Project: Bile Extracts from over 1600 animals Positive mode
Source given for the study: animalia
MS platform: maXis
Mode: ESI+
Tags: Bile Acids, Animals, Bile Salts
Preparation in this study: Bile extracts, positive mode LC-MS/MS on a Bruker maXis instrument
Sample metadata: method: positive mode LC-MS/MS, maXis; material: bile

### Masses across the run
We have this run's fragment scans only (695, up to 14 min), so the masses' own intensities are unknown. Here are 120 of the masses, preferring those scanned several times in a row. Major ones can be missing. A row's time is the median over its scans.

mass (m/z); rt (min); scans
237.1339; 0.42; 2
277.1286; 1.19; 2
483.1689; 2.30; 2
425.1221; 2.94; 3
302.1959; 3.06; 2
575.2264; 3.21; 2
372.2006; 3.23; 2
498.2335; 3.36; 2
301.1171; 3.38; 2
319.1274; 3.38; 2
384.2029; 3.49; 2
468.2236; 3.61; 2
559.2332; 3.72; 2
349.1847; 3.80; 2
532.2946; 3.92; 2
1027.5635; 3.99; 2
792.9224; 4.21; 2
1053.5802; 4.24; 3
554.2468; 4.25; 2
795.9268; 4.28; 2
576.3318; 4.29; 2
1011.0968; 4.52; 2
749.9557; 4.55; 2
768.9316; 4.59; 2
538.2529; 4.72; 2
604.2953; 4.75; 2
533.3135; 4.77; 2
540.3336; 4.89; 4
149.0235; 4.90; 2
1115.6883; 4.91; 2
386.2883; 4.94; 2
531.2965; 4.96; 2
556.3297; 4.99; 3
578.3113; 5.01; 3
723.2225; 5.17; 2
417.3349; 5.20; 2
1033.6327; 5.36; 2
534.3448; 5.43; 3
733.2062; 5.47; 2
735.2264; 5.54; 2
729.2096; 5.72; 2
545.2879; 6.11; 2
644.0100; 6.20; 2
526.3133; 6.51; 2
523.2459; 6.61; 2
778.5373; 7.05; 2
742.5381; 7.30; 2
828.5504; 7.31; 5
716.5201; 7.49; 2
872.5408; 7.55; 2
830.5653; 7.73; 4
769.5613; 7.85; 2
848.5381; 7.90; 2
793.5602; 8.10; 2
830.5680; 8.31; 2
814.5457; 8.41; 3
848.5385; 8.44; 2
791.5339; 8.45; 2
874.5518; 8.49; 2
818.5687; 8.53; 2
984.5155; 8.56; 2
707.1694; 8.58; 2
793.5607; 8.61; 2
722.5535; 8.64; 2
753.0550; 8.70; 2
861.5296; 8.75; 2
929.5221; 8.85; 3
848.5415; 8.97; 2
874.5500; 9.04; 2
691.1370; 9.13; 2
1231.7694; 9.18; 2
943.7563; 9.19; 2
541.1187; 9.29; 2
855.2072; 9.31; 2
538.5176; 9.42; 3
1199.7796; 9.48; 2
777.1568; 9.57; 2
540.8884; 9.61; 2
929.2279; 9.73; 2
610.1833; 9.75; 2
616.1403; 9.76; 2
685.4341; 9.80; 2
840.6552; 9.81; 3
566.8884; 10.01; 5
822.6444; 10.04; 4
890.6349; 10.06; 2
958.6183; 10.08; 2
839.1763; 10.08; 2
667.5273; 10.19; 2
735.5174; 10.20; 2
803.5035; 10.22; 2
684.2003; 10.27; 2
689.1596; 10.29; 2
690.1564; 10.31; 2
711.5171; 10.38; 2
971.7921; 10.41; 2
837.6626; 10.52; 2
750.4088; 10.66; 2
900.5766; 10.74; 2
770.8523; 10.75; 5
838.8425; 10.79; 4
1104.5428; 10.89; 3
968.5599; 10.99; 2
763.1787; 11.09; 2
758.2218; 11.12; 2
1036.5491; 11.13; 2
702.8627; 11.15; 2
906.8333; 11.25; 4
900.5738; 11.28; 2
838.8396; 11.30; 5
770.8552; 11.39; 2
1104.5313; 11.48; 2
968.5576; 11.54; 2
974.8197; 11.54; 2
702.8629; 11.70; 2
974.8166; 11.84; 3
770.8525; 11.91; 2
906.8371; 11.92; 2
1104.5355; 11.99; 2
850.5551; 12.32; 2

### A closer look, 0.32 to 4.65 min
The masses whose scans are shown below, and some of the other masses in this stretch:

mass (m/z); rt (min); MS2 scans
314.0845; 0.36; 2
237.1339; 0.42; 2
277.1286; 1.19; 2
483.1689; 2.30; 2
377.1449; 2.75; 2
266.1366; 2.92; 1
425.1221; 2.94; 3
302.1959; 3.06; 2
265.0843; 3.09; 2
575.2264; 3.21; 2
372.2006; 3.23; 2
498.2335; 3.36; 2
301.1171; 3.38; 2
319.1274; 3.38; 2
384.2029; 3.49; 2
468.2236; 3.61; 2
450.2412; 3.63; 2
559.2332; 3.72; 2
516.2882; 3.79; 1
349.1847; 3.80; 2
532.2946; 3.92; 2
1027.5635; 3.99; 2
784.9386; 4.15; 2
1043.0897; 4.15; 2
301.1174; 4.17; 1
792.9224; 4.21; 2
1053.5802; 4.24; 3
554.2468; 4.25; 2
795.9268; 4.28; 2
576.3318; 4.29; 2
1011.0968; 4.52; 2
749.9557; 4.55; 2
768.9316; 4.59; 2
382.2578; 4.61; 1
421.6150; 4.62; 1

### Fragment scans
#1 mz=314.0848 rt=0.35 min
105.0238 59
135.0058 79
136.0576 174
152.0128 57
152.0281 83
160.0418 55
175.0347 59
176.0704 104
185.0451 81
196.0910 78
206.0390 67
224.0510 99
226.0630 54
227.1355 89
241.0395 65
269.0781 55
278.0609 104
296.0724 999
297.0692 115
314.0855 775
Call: Best ion formula, uncertain: C11H17NNaO8+. A better scan would help confirm this. Confidence 0.74.
Assigned peaks: m/z 314.0855 precursor; m/z 296.0724 C11H15NNaO7+ (loss of H2O); m/z 185.0451 C8H9O5+; m/z 176.0704 C10H10NO2+; m/z 135.0058 C5H4NaO3+

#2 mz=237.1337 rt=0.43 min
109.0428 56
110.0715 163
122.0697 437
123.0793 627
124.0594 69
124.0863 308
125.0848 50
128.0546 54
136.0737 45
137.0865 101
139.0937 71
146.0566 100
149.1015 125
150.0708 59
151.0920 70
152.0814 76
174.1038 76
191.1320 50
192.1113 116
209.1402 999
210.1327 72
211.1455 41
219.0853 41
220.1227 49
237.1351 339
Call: Best ion formula, uncertain: C11H17N4O2+. This ion alone may not settle the call. Confidence 0.76.
Assigned peaks: m/z 237.1351 precursor; m/z 209.1402 C10H17N4O+ (loss of CO); m/z 152.0814 C7H10N3O+ (loss of C4H7NO); m/z 124.0863 C6H10N3+; m/z 110.0715 C5H8N3+

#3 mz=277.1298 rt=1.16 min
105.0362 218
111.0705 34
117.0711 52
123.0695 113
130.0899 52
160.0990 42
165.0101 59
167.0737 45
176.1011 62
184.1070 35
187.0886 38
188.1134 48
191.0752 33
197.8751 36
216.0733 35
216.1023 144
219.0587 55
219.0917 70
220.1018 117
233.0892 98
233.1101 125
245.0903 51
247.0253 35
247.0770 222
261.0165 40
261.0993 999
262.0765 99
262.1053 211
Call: Ion formula C13H17N4O3+; adduct and structure open. A better scan would help confirm this.

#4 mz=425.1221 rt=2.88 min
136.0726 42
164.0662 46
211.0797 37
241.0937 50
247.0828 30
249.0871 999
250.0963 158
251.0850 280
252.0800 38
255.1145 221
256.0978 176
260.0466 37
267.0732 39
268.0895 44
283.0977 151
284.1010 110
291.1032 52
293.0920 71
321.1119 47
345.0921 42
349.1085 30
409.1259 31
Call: Formula: undetermined. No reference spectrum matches.

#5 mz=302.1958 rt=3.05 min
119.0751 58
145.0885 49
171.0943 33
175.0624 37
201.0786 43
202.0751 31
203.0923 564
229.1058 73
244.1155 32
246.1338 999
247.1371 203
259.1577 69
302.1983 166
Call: [M+H]+ of C16H23N5O; best candidate, uncertain: 2-butan-2-yl-4-(4-piperazin-1-ylphenyl)-1,2,4-triazol-3-one, CCC(C)n1ncn(-c2ccc(N3CCNCC3)cc2)c1=O. A better scan would help confirm this. Confidence 0.64.
Assigned peaks: m/z 302.1983 precursor; m/z 246.1338 C12H16N5O+ (loss of C4H8); m/z 203.0923 C10H11N4O+ (loss of C6H13N)
Ranked candidates for C16H23N5O [M+H]+: 2-butan-2-yl-4-(4-piperazin-1-ylphenyl)-1,2,4-triazol-3-one, CCC(C)n1ncn(-c2ccc(N3CCNCC3)cc2)c1=O (0.64); not listed (0.36)

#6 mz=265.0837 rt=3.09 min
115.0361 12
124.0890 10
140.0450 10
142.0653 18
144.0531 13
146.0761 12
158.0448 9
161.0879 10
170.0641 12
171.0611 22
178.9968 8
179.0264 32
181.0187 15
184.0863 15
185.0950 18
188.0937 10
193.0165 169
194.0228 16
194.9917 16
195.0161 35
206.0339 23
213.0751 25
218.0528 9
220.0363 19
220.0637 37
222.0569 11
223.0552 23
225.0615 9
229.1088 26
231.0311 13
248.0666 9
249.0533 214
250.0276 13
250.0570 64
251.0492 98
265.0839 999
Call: Neutral losses: CH3NO to 220.0637. Small ions: 142.0653 C10H8N+. Formula: undetermined. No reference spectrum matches.

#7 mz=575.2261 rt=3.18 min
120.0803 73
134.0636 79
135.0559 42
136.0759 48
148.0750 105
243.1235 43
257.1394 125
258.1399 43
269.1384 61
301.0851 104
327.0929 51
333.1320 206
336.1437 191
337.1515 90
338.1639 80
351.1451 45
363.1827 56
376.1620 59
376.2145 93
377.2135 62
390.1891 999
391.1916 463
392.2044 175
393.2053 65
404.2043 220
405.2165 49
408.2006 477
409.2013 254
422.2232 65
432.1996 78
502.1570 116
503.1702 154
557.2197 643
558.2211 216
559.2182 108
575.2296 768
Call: Best ion formula, uncertain: C34H31N4O5+.

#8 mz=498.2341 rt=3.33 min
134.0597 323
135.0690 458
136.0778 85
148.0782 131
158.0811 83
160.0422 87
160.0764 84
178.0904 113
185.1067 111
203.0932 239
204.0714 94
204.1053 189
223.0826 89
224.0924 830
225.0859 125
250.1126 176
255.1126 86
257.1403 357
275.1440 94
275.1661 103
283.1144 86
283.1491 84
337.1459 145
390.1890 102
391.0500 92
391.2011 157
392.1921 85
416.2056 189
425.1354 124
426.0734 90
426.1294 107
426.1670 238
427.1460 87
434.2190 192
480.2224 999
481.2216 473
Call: Neutral losses: H2O to 480.2224, CH2O2 + H2O to 434.2190. Small ions: 158.0811 C7H12NO3+. Formula: undetermined. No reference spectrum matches.

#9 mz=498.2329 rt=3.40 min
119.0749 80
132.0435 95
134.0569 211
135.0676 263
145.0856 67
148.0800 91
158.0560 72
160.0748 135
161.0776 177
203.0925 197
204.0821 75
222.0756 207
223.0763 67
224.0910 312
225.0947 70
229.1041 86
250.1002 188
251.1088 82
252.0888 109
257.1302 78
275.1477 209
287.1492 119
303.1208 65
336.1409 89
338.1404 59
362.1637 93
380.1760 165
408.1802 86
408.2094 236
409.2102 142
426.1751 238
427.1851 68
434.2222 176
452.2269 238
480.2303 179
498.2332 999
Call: Neutral losses: CH2O2 to 452.2269. Formula: undetermined. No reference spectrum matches.

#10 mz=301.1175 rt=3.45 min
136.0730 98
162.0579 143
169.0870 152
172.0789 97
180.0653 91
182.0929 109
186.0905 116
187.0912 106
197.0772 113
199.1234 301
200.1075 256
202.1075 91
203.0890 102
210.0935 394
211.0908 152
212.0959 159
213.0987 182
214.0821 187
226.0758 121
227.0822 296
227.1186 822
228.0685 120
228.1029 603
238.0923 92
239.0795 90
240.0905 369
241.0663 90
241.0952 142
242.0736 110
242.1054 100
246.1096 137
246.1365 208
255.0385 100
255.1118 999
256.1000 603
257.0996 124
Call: Likely formula C16H16N2O4 ([M+H]+, ion C16H17N2O4+). Confidence 0.81.
Assigned peaks: m/z 255.1118 C15H15N2O2+ (loss of CH2O2); m/z 242.1054 C14H14N2O2+•; m/z 228.1029 C14H14NO2+ (loss of C2H3NO2); m/z 227.1186 C14H15N2O+ (loss of C2H2O3); m/z 227.0822 C13H11N2O2+ (loss of C3H6O2); m/z 200.1075 C13H14NO+; m/z 199.1234 C13H15N2+; m/z 186.0905 C12H12NO+; m/z 182.0929 C10H14O3+•; m/z 180.0653 C9H10NO3+

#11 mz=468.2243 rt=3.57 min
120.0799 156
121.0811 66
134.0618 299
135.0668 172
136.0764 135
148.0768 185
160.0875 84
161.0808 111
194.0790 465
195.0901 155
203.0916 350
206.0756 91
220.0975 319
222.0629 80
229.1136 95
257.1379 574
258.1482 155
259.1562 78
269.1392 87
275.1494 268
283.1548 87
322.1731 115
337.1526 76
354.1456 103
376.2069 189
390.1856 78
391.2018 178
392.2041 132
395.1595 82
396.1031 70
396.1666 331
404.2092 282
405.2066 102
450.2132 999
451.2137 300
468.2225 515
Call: Neutral losses: H2O to 450.2132, CH2O2 + H2O to 404.2092. Small ions: 136.0764 C8H10NO+, 120.0799 C8H10N+. Possible markers: 120.0799 (phenylalanine immonium). Formula: undetermined. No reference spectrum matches.

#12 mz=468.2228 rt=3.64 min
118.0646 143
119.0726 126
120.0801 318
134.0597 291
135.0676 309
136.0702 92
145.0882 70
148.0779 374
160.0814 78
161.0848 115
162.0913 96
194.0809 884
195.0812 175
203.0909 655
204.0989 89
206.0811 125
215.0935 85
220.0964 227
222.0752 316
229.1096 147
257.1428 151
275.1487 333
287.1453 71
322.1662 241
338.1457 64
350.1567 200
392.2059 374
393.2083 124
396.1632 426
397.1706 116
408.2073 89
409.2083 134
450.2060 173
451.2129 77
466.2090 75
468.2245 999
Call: Best ion formula, uncertain: C24H30N5O5+. Confidence 0.56.
Assigned peaks: m/z 468.2245 precursor; m/z 409.2083 C22H27N5O3+•; m/z 392.2059 C22H26N5O2+ (loss of C2H4O3); m/z 350.1567 C16H22N4O5+•; m/z 338.1457 C14H20N5O5+; m/z 322.1662 C18H20N5O+; m/z 275.1487 C14H19N4O2+; m/z 229.1096 C14H15NO2+•; m/z 222.0752 C11H12NO4+; m/z 220.0964 C12H14NO3+; m/z 206.0811 C11H12NO3+; m/z 203.0909 C9H15O5+; m/z 194.0809 C10H12NO3+; m/z 162.0913 C10H12NO+; m/z 135.0676 C8H9NO+•; m/z 134.0597 C8H8NO+; m/z 120.0801 C8H10N+; m/z 119.0726 C8H9N+•; m/z 118.0646 C8H8N+
Ranked candidates for C24H29N5O5 [M+H]+: Cc1[nH]c(C(=O)Nc2ccc(NC(=O)Nc3cc(C(C)(C)C)on3)cc2)c(C)c1CCC(=O)O (0.34); not listed (0.66)

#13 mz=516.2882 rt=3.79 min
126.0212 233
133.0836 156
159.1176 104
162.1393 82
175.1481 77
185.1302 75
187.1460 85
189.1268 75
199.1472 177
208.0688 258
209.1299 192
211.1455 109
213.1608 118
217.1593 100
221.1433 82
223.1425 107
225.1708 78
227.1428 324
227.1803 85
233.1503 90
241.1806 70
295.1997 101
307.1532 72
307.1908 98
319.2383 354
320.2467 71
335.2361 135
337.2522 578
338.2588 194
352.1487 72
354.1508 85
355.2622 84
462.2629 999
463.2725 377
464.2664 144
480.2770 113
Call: Formula: undetermined. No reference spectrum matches.

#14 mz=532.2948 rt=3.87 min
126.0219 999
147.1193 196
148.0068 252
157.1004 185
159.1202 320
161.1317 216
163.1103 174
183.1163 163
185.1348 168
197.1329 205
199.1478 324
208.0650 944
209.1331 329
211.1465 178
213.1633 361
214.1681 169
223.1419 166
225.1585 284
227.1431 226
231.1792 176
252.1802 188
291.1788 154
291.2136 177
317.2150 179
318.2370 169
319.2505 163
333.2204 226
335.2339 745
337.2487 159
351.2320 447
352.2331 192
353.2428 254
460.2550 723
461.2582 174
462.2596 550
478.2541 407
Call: Best ion formula, uncertain: C26H46NO8S+. Confidence 0.56. Class: Steroids and steroid derivatives.
Assigned peaks: m/z 351.2320 C24H31O2+; m/z 333.2204 C24H29O+; m/z 319.2505 C20H33NO2+•; m/z 318.2370 C21H34S+•; m/z 317.2150 C17H33O3S+; m/z 291.2136 C19H31S+; m/z 252.1802 C11H26NO5+; m/z 227.1431 C16H19O+; m/z 213.1633 C16H21+; m/z 209.1331 C16H17+; m/z 199.1478 C15H19+; m/z 197.1329 C15H17+; m/z 185.1348 C11H21S+; m/z 183.1163 C14H15+; m/z 161.1317 C12H17+; m/z 159.1202 C9H19S+; m/z 157.1004 C12H13+; m/z 148.0068 C4H6NO3S+; m/z 147.1193 C8H19S+; m/z 126.0219 C2H8NO3S+

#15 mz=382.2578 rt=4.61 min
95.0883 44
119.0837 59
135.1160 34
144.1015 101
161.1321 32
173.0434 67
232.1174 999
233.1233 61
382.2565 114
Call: Ranked ion formulas (unconfirmed): C21H36NO5+ 0.68. Under C21H36NO5+: assigned product ions: 232.1174 C10H18NO5+, 173.0434 C7H9O5+, 144.1015 C7H14NO2+. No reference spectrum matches.

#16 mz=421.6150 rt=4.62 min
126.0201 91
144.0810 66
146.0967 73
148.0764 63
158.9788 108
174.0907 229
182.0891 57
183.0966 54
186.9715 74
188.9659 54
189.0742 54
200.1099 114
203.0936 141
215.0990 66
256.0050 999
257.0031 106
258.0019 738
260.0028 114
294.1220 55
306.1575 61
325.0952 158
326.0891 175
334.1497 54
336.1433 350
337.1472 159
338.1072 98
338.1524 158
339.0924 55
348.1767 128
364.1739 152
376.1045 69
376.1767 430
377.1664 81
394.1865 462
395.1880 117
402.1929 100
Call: Small ions: 146.0967 C10H12N+, 144.0810 C10H10N+. Formula: undetermined. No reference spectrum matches.

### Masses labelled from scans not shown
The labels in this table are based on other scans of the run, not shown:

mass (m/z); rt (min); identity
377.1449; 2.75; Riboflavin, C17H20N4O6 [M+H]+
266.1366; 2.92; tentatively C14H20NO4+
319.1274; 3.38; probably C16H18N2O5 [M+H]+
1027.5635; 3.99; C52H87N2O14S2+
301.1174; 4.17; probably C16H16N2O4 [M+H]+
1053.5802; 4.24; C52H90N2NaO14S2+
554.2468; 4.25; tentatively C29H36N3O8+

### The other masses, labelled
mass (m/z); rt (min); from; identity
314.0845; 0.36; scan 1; tentatively C11H17NNaO8+
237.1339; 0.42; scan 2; tentatively C11H17N4O2+
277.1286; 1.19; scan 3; probably C13H17N4O3+
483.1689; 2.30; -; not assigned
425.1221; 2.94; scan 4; not assigned
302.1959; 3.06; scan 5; tentatively 2-butan-2-yl-4-(4-piperazin-1-ylphenyl)-1,2,4-triazol-3-one, C16H23N5O [M+H]+
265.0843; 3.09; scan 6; not assigned
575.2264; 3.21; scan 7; tentatively C34H31N4O5+
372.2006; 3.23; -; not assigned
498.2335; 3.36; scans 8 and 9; not assigned
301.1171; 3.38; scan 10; probably C16H16N2O4 [M+H]+
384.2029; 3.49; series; likely a PEG-type polymer or detergent, in a series 44.026 Da apart in neutral mass
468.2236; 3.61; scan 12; tentatively C24H30N5O5+
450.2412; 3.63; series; likely a PEG-type polymer or detergent, in a series 44.026 Da apart in neutral mass
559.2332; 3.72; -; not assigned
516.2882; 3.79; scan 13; not assigned
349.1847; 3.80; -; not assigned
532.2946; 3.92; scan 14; tentatively C26H46NO8S+
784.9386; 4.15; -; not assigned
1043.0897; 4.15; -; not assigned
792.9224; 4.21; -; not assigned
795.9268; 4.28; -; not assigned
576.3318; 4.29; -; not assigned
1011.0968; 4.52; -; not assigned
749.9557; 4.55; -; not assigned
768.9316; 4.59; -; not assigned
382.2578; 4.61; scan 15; not assigned
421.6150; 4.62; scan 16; not assigned